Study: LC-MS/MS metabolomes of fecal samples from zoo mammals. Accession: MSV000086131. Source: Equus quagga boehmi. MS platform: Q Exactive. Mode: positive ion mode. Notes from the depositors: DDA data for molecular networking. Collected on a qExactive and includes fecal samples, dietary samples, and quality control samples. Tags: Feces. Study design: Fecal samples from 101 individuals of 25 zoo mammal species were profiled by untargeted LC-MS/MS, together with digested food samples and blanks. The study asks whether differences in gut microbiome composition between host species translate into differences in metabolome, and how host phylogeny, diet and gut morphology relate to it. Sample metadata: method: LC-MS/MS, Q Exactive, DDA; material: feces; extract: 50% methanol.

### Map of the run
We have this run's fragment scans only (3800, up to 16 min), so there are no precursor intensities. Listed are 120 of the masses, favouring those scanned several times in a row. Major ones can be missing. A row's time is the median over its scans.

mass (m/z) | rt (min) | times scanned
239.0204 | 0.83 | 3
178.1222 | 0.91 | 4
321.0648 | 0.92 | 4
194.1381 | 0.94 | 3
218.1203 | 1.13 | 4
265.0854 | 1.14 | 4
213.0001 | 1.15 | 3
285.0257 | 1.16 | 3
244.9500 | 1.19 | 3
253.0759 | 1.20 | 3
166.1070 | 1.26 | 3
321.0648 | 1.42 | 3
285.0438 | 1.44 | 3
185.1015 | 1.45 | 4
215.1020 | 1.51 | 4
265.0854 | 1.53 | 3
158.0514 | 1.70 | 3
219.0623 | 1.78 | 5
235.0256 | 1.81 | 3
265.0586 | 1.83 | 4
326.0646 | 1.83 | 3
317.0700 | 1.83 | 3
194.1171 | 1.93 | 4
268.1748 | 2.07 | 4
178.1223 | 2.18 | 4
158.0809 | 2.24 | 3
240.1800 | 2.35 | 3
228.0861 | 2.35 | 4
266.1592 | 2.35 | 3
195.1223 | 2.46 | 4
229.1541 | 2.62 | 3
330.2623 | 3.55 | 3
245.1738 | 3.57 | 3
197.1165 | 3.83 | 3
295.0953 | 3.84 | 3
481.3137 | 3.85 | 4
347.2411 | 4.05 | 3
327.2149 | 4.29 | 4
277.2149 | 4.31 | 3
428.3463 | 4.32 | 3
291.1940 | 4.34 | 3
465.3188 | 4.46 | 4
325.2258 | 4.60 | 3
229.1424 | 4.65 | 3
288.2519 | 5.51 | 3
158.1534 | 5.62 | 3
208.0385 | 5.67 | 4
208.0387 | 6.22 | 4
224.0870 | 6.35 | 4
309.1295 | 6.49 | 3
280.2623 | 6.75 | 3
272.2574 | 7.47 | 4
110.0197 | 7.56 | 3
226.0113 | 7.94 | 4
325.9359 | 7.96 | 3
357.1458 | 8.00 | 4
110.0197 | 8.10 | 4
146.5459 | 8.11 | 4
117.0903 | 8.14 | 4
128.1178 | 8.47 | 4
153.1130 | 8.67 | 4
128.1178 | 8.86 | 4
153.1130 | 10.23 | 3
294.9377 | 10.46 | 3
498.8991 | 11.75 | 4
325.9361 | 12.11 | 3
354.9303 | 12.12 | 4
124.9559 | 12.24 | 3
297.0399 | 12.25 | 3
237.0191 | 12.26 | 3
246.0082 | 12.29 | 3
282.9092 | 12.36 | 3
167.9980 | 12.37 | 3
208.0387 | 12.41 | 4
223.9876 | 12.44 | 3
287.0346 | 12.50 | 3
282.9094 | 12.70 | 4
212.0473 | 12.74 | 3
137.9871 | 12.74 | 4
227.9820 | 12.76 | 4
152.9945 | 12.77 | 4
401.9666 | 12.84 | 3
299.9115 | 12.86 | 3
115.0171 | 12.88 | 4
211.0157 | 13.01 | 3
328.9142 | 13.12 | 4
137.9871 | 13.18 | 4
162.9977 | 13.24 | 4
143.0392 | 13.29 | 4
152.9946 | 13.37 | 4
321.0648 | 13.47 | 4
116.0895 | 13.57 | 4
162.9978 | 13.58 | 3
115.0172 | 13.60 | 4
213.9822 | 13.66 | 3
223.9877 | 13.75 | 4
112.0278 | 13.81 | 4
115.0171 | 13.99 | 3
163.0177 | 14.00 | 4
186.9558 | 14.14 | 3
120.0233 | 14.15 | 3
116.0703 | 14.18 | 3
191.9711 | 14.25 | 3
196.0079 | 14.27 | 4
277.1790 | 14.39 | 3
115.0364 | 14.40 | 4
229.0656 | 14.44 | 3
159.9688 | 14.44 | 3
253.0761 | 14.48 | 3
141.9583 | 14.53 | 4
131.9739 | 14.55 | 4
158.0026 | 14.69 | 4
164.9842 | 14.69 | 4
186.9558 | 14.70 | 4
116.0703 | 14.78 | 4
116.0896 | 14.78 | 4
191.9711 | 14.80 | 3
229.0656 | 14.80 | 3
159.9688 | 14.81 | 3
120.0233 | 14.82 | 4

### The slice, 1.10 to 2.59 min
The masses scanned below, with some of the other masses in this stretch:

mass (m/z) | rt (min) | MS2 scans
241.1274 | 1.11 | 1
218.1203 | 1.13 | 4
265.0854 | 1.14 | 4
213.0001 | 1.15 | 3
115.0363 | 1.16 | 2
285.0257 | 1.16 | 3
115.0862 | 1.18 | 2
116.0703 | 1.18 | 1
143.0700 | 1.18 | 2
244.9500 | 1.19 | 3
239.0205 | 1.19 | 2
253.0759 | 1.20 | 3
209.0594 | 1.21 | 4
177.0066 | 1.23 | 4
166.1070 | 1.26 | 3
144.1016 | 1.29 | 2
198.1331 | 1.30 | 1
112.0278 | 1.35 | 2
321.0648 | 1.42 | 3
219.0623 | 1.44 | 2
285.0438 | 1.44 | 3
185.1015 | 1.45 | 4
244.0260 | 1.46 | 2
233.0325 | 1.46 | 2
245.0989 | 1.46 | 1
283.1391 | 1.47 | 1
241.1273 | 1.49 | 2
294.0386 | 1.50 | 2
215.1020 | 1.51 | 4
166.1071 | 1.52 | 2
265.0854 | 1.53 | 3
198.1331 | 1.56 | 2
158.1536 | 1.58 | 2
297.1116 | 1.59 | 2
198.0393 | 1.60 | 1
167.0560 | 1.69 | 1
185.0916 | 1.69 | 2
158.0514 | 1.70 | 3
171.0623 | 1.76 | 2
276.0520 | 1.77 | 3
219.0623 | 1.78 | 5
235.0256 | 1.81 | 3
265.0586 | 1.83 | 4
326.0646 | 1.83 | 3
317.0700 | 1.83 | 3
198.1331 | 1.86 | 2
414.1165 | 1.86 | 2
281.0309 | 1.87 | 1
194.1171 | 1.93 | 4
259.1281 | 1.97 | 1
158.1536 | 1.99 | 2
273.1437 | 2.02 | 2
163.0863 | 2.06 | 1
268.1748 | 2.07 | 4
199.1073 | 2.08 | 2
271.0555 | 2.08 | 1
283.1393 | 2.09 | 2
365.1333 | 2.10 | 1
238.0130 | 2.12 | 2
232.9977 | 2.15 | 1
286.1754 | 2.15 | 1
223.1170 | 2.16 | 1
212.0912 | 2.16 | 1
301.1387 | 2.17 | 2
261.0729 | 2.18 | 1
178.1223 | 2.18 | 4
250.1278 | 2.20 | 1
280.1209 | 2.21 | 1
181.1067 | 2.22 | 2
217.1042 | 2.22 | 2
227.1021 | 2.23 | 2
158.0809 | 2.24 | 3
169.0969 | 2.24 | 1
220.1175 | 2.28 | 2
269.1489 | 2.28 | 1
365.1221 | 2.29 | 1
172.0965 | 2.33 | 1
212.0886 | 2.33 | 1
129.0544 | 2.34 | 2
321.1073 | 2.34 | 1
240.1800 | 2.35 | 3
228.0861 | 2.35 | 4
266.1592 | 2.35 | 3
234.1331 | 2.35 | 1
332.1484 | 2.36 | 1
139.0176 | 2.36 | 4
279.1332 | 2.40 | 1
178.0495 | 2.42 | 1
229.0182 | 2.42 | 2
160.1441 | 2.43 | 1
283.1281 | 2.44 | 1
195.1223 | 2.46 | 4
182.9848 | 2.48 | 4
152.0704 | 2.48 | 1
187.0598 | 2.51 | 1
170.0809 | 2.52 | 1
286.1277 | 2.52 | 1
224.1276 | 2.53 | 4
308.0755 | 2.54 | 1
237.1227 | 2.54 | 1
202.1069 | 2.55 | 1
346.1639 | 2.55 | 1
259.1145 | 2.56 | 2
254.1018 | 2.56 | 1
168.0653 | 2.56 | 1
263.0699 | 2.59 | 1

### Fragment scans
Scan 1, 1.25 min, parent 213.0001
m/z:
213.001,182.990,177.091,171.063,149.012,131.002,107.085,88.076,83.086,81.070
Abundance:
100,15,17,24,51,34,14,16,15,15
Losses from the precursor: CH2O to 182.990.

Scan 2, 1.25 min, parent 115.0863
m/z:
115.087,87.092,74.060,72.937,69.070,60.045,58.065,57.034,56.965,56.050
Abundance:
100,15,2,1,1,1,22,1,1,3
Tentatively 1,3-Dimethyl-2-imidazolidinone, CN1CCN(C)C1=O (C5H10N2O, [M+H]+).
Peaks: 56.050 C3H6N+ (loss of C2H5NO); 57.034 C3H5O+ (loss of C2H6N2); 58.065 C3H8N+ (loss of C2H3NO); 60.045 C2H6NO+ (loss of C3H5N); 74.060 C3H8NO+ (loss of C2H3N); 87.092 C4H11N2+ (loss of CO); 115.087 C5H11N2O+ precursor
Chance of each structure for C5H10N2O [M+H]+: 1,3-Dimethyl-2-imidazolidinone, CN1CCN(C)C1=O 67%; 1-methylpiperazin-2-one, CN1CCNCC1=O 7%; other 26%

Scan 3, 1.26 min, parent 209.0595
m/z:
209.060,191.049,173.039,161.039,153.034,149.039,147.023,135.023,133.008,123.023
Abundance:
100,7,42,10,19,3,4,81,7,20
Losses from the precursor: 2 H2O to 173.039. Formula candidates: C14H9O2+ 0.86.

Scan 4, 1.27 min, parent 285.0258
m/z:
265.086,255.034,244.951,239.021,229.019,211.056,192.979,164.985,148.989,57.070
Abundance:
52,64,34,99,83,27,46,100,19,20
Losses from the precursor: CH2O2 to 239.021. Low-mass fragments fit 57.070 C4H9+.

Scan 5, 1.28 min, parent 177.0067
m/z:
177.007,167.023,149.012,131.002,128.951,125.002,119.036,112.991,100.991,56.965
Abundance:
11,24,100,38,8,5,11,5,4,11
Likely calcium adduct ion: CaC4H9O5+.

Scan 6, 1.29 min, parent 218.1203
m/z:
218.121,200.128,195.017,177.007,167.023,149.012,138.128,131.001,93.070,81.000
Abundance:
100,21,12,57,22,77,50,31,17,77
Tentative composition C10H20NO2S+.

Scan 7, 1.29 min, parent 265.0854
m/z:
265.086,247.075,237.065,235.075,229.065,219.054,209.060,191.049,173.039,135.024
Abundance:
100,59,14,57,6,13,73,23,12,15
Likely calcium adduct ion: CaC12H16N3Na+. A better scan would help confirm this.

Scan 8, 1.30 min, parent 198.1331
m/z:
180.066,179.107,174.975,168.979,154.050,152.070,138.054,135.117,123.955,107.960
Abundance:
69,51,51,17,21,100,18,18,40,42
Tentative composition C7H20NO5+. Another ion of the same compound would help confirm this. Some main peaks are unassigned, so the spectrum may be mixed.

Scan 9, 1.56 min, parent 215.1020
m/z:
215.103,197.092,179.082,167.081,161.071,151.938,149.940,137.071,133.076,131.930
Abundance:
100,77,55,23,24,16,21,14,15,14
Ion C9H15N2O4+, likely [M+H]+ of C9H14N2O4; structure open.
Peaks: 133.076 C8H9N2+; 137.071 C7H9N2O+ (loss of C2H6O3); 161.071 C9H9N2O+ (loss of 3 H2O); 167.081 C8H11N2O2+ (loss of CH4O2); 179.082 C9H11N2O2+ (loss of 2 H2O); 197.092 C9H13N2O3+ (loss of H2O); 215.103 C9H15N2O4+ precursor

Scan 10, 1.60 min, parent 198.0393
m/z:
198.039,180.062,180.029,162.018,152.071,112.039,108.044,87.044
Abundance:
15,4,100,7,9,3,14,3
Ion C8H8NO5+, likely [M+H]+ of C8H7NO5; structure open.
Peaks: 108.044 C6H6NO+ (loss of C2H2O4); 180.029 C8H6NO4+ (loss of H2O); 198.039 C8H8NO5+ precursor
Chance of each structure for C8H7NO5 [M+H]+: 2-amino-5-hydroxybenzene-1,3-dicarboxylic acid, Nc1c(C(=O)O)cc(O)cc1C(=O)O 16%; Ichiba acid, Cc1ncc(C(=O)O)c(C(=O)O)c1O 5%; other 79%

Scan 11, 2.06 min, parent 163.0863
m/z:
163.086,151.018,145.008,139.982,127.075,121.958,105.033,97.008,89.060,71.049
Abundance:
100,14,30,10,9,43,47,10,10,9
Tentative composition C9H11N2O+. Possibly formed in the source.

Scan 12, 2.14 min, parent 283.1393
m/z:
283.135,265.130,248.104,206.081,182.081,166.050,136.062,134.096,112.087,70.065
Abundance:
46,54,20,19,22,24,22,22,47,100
Ion C12H19N4O4+, likely [M+H]+ of C12H18N4O4; structure open. Class: Carboxylic acids and derivatives. A better scan would help confirm this.
Peaks: 70.065 C4H8N+; 112.087 C5H10N3+ (loss of C7H9NO4); 134.096 C9H12N+ (loss of C3H7N3O4); 166.050 C8H8NO3+ (loss of C4H11N3O); 182.081 C9H12NO3+ (loss of C3H7N3O); 206.081 C11H12NO3+ (loss of CH7N3O); 248.104 C12H14N3O3+ (loss of H2O + NH3); 265.130 C12H17N4O3+ (loss of H2O)
Chance of each structure for C12H18N4O4 [M+H]+: N=C(N)NCCCC(C(=O)O)n1c(C=O)ccc1CO (in silico) 11%; NC(N)=NCCCC(N=Cc1ccc(CO)o1)C(=O)O 7%; other 82%

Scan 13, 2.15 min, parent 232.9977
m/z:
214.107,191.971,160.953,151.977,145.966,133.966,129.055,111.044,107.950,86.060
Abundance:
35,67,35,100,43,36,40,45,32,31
Reads as inorganic or metal-containing ion. A better scan would help confirm this.

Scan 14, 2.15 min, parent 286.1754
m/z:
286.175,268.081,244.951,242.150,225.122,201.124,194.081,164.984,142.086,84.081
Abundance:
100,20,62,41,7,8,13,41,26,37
Ion formula C13H24N3O4+; adduct and structure open. A better scan would help confirm this.

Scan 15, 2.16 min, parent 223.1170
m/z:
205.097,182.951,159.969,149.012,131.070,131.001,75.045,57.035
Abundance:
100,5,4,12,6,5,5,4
Tentative composition C9H19O6+. Another ion of the same compound would help confirm this. Some main peaks are unassigned, so the spectrum may be mixed.

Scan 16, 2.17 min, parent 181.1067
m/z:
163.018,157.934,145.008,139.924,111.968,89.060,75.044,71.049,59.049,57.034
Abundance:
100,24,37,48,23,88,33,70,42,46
Tentative composition C7H17O5+. A better scan would help confirm this.

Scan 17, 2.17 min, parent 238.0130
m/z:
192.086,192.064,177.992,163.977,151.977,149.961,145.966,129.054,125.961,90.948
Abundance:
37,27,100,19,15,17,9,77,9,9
Reads as inorganic or metal-containing ion.

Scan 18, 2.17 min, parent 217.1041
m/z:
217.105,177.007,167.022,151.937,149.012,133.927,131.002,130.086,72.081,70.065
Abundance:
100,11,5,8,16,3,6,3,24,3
Low-mass fragments fit 72.081 C4H10N+.

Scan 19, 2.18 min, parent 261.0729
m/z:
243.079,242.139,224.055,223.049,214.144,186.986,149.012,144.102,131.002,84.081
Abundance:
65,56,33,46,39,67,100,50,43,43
Low-mass fragments fit 144.102 C7H14NO2+, 84.081 C5H10N+.

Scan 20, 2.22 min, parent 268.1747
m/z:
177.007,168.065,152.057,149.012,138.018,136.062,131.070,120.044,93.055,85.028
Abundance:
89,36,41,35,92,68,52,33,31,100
Tentative composition C11H26NO6+. This spectrum alone may not be enough to confirm it.

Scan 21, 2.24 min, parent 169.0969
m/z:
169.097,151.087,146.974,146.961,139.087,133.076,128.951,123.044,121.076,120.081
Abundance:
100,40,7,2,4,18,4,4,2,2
Ion C8H13N2O2+, likely [M+H]+ of C8H12N2O2; structure open.
Peaks: 121.076 C7H9N2+ (loss of CH4O2); 123.044 C7H7O2+ (loss of CH6N2); 133.076 C8H9N2+ (loss of 2 H2O); 139.087 C7H11N2O+ (loss of CH2O); 151.087 C8H11N2O+ (loss of H2O); 169.097 C8H13N2O2+ precursor
Chance of each structure for C8H12N2O2 [M+H]+: 2-[5-(2-hydroxyethyl)pyrazin-2-yl]ethanol, OCCc1cnc(CCO)cn1 23%; 2-[3-(2-hydroxyethyl)pyrazin-2-yl]ethanol, OCCc1nccnc1CCO 19%; other 58%

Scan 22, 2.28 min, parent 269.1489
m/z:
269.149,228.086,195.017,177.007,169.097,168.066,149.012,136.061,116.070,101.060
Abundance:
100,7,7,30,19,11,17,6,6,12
Low-mass fragments fit 169.097 C8H13N2O2+, 168.066 C8H10NO3+, 136.061 C5H6N5+, 116.070 C5H10NO2+, 101.060 C5H9O2+.

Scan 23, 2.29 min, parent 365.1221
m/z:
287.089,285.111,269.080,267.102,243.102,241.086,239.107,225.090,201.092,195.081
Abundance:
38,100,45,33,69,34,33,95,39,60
Not annotated.

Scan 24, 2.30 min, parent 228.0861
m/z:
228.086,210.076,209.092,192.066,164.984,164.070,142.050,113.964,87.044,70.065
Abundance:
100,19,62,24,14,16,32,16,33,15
Ion formula C10H14NO5+; adduct and structure open. A better scan would help confirm this.
Peaks: 70.065 C4H8N+ (loss of C6H6O5); 87.044 C4H7O2+ (loss of C6H7NO3); 142.050 C6H8NO3+ (loss of C4H6O2); 164.070 C9H10NO2+ (loss of CH2O2 + H2O); 192.066 C10H10NO3+ (loss of 2 H2O); 210.076 C10H12NO4+ (loss of H2O); 228.086 C10H14NO5+ precursor

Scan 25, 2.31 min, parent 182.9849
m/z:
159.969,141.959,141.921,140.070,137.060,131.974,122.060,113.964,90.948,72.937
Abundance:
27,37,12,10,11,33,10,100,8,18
Reads as inorganic or metal-containing ion.

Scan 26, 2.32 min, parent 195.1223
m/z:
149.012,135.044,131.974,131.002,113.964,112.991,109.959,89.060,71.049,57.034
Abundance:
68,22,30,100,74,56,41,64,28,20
Tentative composition C8H19O5+. Some main peaks are unassigned, so the spectrum may be mixed.

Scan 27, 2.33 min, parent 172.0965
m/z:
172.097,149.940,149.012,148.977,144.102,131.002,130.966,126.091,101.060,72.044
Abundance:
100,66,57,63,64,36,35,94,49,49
Ion formula C8H14NO3+; adduct and structure open. A better scan would help confirm this.

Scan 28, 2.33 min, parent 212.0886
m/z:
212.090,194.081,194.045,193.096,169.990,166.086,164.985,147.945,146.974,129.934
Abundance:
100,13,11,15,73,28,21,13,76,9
Ion formula C8H15NNaO4+; adduct and structure open. Another ion of the same compound would help confirm this. Some main peaks are unassigned, so the spectrum may be mixed.

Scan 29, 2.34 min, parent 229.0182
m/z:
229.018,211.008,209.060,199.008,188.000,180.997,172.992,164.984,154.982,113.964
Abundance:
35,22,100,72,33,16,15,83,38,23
Likely iron adduct ion: FeC5H17O4S+. A better scan would help confirm this.

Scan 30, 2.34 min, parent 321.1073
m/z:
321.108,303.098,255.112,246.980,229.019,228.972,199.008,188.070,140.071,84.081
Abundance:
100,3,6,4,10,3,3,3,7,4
Losses from the precursor: H2O to 303.098. Low-mass fragments fit 140.071 C7H10NO2+, 84.081 C5H10N+.

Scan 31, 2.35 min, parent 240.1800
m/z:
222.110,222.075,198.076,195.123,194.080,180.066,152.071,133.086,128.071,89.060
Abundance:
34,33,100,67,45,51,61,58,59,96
Ion formula C10H26NO5+; adduct and structure open. A better scan would help confirm this. Some main peaks are unassigned, so the spectrum may be mixed.

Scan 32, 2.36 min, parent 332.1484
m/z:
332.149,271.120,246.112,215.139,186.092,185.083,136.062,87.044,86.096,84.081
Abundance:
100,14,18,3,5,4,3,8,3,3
Tentative composition C18H22NO5+. A better scan would help confirm this.
Peaks: 84.081 C5H10N+; 86.096 C5H12N+; 87.044 C4H7O2+; 185.083 C12H11NO+•; 186.092 C12H12NO+ (loss of C6H10O4); 246.112 C14H16NO3+ (loss of C4H6O2); 271.120 C16H17NO3+•; 332.149 C18H22NO5+ precursor

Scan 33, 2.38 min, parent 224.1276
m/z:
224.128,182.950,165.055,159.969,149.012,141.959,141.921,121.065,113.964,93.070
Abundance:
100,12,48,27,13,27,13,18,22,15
Tentative composition C12H18NO3+. A better scan would help confirm this.

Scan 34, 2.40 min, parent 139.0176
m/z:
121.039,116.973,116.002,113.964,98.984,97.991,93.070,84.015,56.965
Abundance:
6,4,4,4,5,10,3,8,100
Likely calcium adduct ion: CaC4H7N2O+.

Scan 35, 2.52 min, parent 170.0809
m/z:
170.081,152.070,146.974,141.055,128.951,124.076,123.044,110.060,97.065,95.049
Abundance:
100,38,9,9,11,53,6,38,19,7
Ion formula C8H12NO3+; adduct and structure open.
Peaks: 95.049 C6H7O+ (loss of C2H5NO2); 97.065 C6H9O+ (loss of C2H3NO2); 110.060 C6H8NO+ (loss of C2H4O2); 123.044 C7H7O2+ (loss of CH5NO); 124.076 C7H10NO+ (loss of CH2O2); 141.055 C7H9O3+ (loss of CH3N); 152.070 C8H10NO2+ (loss of H2O); 170.081 C8H12NO3+ precursor

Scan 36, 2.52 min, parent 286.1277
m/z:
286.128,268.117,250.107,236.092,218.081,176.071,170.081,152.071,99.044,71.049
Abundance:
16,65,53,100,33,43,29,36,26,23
Ion C13H20NO6+, likely [M+H]+ of C13H19NO6; structure open.
Peaks: 71.049 C4H7O+; 99.044 C5H7O2+ (loss of C8H13NO4); 152.071 C8H10NO2+ (loss of C5H10O4); 170.081 C8H12NO3+ (loss of C5H8O3); 176.071 C10H10NO2+; 218.081 C12H12NO3+; 236.092 C12H14NO4+; 250.107 C13H16NO4+ (loss of 2 H2O); 268.117 C13H18NO5+ (loss of H2O); 286.128 C13H20NO6+ precursor
Chance of each structure for C13H19NO6 [M+H]+: COC1=C(N2C(=O)CCC2CO)CC(O)(CO)CC1=O 10%; other 90%

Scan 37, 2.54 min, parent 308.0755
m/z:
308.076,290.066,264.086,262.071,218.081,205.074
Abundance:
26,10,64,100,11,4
Ion C14H14NO7+, likely [M+H]+ of C14H13NO7; structure open.
Peaks: 218.081 C12H12NO3+ (loss of C2H2O4); 262.071 C13H12NO5+ (loss of CH2O2); 264.086 C13H14NO5+ (loss of CO2); 290.066 C14H12NO6+ (loss of H2O); 308.076 C14H14NO7+ precursor
Chance of each structure for C14H13NO7 [M+H]+: CCC1(O)C(=O)OCc2c1cc1n(c2=O)CC(C(=O)O)=C1O 10%; other 90%

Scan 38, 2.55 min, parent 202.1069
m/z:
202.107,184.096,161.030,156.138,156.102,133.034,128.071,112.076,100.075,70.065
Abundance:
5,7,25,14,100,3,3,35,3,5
Ion C9H16NO4+, likely [M+H]+ of C9H15NO4; structure open.
Peaks: 70.065 C4H8N+ (loss of C5H8O4); 112.076 C6H10NO+ (loss of C3H6O3); 156.102 C8H14NO2+ (loss of CH2O2); 184.096 C9H14NO3+ (loss of H2O); 202.107 C9H16NO4+ precursor

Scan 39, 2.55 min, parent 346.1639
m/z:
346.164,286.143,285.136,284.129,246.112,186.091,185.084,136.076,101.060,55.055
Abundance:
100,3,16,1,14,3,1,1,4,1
The ion is best explained as C19H24NO5+.
Peaks: 55.055 C4H7+; 101.060 C5H9O2+; 136.076 C8H10NO+; 186.091 C12H12NO+ (loss of C7H12O4); 246.112 C14H16NO3+ (loss of C5H8O2); 284.129 C17H18NO3+ (loss of C2H6O2); 285.136 C17H19NO3+•; 286.143 C17H20NO3+ (loss of C2H4O2); 346.164 C19H24NO5+ precursor

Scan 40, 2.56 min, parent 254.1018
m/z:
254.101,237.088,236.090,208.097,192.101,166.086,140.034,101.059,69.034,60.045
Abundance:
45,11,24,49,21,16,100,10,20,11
Ion C12H16NO5+, likely [M+H]+ of C12H15NO5; structure open.
Peaks: 60.045 C2H6NO+ (loss of C10H10O4); 69.034 C4H5O+ (loss of C8H11NO4); 101.059 C5H9O2+ (loss of C7H7NO3); 140.034 C6H6NO3+ (loss of C6H10O2); 166.086 C9H12NO2+ (loss of C3H4O3); 192.101 C11H14NO2+ (loss of CH2O3); 208.097 C11H14NO3+ (loss of CH2O2); 254.101 C12H16NO5+ precursor

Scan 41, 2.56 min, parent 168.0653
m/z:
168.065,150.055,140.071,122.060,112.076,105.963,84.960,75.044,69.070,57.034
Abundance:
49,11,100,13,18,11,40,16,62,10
Tentative composition C8H10NO3+.
Peaks: 57.034 C3H5O+ (loss of C5H5NO2); 69.070 C5H9+ (loss of C3HNO3); 75.044 C3H7O2+ (loss of C5H3NO); 112.076 C6H10NO+ (loss of C2O2); 122.060 C7H8NO+ (loss of CH2O2); 140.071 C7H10NO2+ (loss of CO); 150.055 C8H8NO2+ (loss of H2O); 168.065 C8H10NO3+ precursor

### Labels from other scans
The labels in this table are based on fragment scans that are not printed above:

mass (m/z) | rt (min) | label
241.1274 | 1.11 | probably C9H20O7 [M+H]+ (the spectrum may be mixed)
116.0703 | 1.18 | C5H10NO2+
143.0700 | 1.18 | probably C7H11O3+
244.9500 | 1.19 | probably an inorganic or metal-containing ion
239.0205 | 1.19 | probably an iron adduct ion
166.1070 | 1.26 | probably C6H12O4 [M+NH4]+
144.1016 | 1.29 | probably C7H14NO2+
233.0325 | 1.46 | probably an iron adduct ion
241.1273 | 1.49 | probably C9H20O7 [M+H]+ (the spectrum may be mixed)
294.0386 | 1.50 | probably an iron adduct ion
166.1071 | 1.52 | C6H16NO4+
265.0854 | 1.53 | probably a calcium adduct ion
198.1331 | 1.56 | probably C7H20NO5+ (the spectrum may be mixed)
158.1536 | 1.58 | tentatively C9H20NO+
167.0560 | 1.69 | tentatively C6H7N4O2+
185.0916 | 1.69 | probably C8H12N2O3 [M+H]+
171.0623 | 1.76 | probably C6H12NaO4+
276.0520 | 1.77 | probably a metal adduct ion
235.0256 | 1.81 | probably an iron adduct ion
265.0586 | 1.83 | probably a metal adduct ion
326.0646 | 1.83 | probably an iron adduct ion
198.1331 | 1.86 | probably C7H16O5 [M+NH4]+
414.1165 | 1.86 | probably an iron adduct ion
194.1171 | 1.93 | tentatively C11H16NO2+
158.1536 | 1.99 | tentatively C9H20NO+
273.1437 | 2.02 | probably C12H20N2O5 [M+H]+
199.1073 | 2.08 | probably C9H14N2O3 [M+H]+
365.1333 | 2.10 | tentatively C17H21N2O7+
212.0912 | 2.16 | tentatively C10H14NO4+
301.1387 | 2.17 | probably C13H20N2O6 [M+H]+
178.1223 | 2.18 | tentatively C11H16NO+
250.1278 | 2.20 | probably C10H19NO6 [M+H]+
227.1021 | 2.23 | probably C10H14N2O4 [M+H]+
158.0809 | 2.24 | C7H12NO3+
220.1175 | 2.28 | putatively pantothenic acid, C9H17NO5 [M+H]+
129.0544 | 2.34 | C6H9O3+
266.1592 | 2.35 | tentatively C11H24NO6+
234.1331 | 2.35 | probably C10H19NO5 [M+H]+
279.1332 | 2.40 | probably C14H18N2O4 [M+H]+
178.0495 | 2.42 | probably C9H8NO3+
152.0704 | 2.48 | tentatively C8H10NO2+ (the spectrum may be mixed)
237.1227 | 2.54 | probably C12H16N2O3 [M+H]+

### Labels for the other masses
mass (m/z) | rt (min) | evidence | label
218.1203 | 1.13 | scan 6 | tentatively C10H20NO2S+
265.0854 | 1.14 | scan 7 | probably a calcium adduct ion
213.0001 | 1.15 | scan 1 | not assigned
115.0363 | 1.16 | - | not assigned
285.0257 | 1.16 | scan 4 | not assigned
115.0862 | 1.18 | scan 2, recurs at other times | tentatively 1,3-Dimethyl-2-imidazolidinone, C5H10N2O [M+H]+ (perhaps background, or a peak's tail)
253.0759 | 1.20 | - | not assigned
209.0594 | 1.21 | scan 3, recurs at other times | not assigned (perhaps background, or a peak's tail)
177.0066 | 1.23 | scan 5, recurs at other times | probably a calcium adduct ion (perhaps background, or a peak's tail)
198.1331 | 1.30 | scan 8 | tentatively C7H20NO5+ (the spectrum may be mixed)
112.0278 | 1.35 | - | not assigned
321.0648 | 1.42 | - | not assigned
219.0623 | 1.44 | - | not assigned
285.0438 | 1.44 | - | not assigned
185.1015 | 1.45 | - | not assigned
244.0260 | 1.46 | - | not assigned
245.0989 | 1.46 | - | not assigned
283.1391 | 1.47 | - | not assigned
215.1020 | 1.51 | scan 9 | probably C9H14N2O4 [M+H]+
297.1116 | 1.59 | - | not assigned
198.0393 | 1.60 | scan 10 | probably C8H7NO5 [M+H]+
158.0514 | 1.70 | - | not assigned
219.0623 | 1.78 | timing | probably [M+K]+ of the molecule that gives 198.1331 (C7H16O5)
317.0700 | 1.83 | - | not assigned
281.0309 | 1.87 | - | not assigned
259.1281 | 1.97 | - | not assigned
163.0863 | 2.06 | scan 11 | tentatively C9H11N2O+
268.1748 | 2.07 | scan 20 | tentatively C11H26NO6+
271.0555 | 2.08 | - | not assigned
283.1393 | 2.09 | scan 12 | probably C12H18N4O4 [M+H]+
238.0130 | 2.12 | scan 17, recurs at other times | probably an inorganic or metal-containing ion (perhaps background, or a peak's tail)
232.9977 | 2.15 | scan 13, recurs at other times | probably an inorganic or metal-containing ion (perhaps background, or a peak's tail)
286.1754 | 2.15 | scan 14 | probably C13H24N3O4+
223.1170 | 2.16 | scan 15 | tentatively C9H19O6+ (the spectrum may be mixed)
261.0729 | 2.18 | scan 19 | not assigned
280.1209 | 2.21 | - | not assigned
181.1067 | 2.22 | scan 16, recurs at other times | tentatively C7H17O5+ (perhaps background, or a peak's tail)
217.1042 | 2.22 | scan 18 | not assigned
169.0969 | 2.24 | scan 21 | probably C8H12N2O2 [M+H]+
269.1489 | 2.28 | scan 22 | not assigned
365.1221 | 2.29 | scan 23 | not assigned
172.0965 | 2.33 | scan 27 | probably C8H14NO3+
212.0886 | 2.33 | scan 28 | probably C8H15NNaO4+ (the spectrum may be mixed)
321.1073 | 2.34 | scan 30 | not assigned
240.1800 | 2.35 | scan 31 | probably C10H26NO5+ (the spectrum may be mixed)
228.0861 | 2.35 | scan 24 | probably C10H14NO5+
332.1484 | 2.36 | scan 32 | tentatively C18H22NO5+
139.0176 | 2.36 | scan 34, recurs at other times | probably a calcium adduct ion (perhaps background, or a peak's tail)
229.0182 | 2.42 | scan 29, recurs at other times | probably an iron adduct ion (perhaps background, or a peak's tail)
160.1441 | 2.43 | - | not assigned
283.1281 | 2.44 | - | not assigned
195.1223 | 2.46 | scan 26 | tentatively C8H19O5+ (the spectrum may be mixed)
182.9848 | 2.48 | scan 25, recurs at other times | probably an inorganic or metal-containing ion (perhaps background, or a peak's tail)
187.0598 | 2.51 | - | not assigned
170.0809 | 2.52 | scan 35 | C8H12NO3+
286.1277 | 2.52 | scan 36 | probably C13H19NO6 [M+H]+
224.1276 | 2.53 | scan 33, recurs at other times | tentatively C12H18NO3+ (perhaps background, or a peak's tail)
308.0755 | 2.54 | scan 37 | probably C14H13NO7 [M+H]+
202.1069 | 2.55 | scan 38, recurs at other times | probably C9H15NO4 [M+H]+ (perhaps background, or a peak's tail)
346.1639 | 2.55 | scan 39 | C19H24NO5+
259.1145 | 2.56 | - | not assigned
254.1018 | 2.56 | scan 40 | probably C12H15NO5 [M+H]+
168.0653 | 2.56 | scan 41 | tentatively C8H10NO3+
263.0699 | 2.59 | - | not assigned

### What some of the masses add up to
- At 1.86 min, 2 masses probably come from one molecule, C7H16O5: 198.1331 [M+NH4]+ and 219.0623 [M+K]+.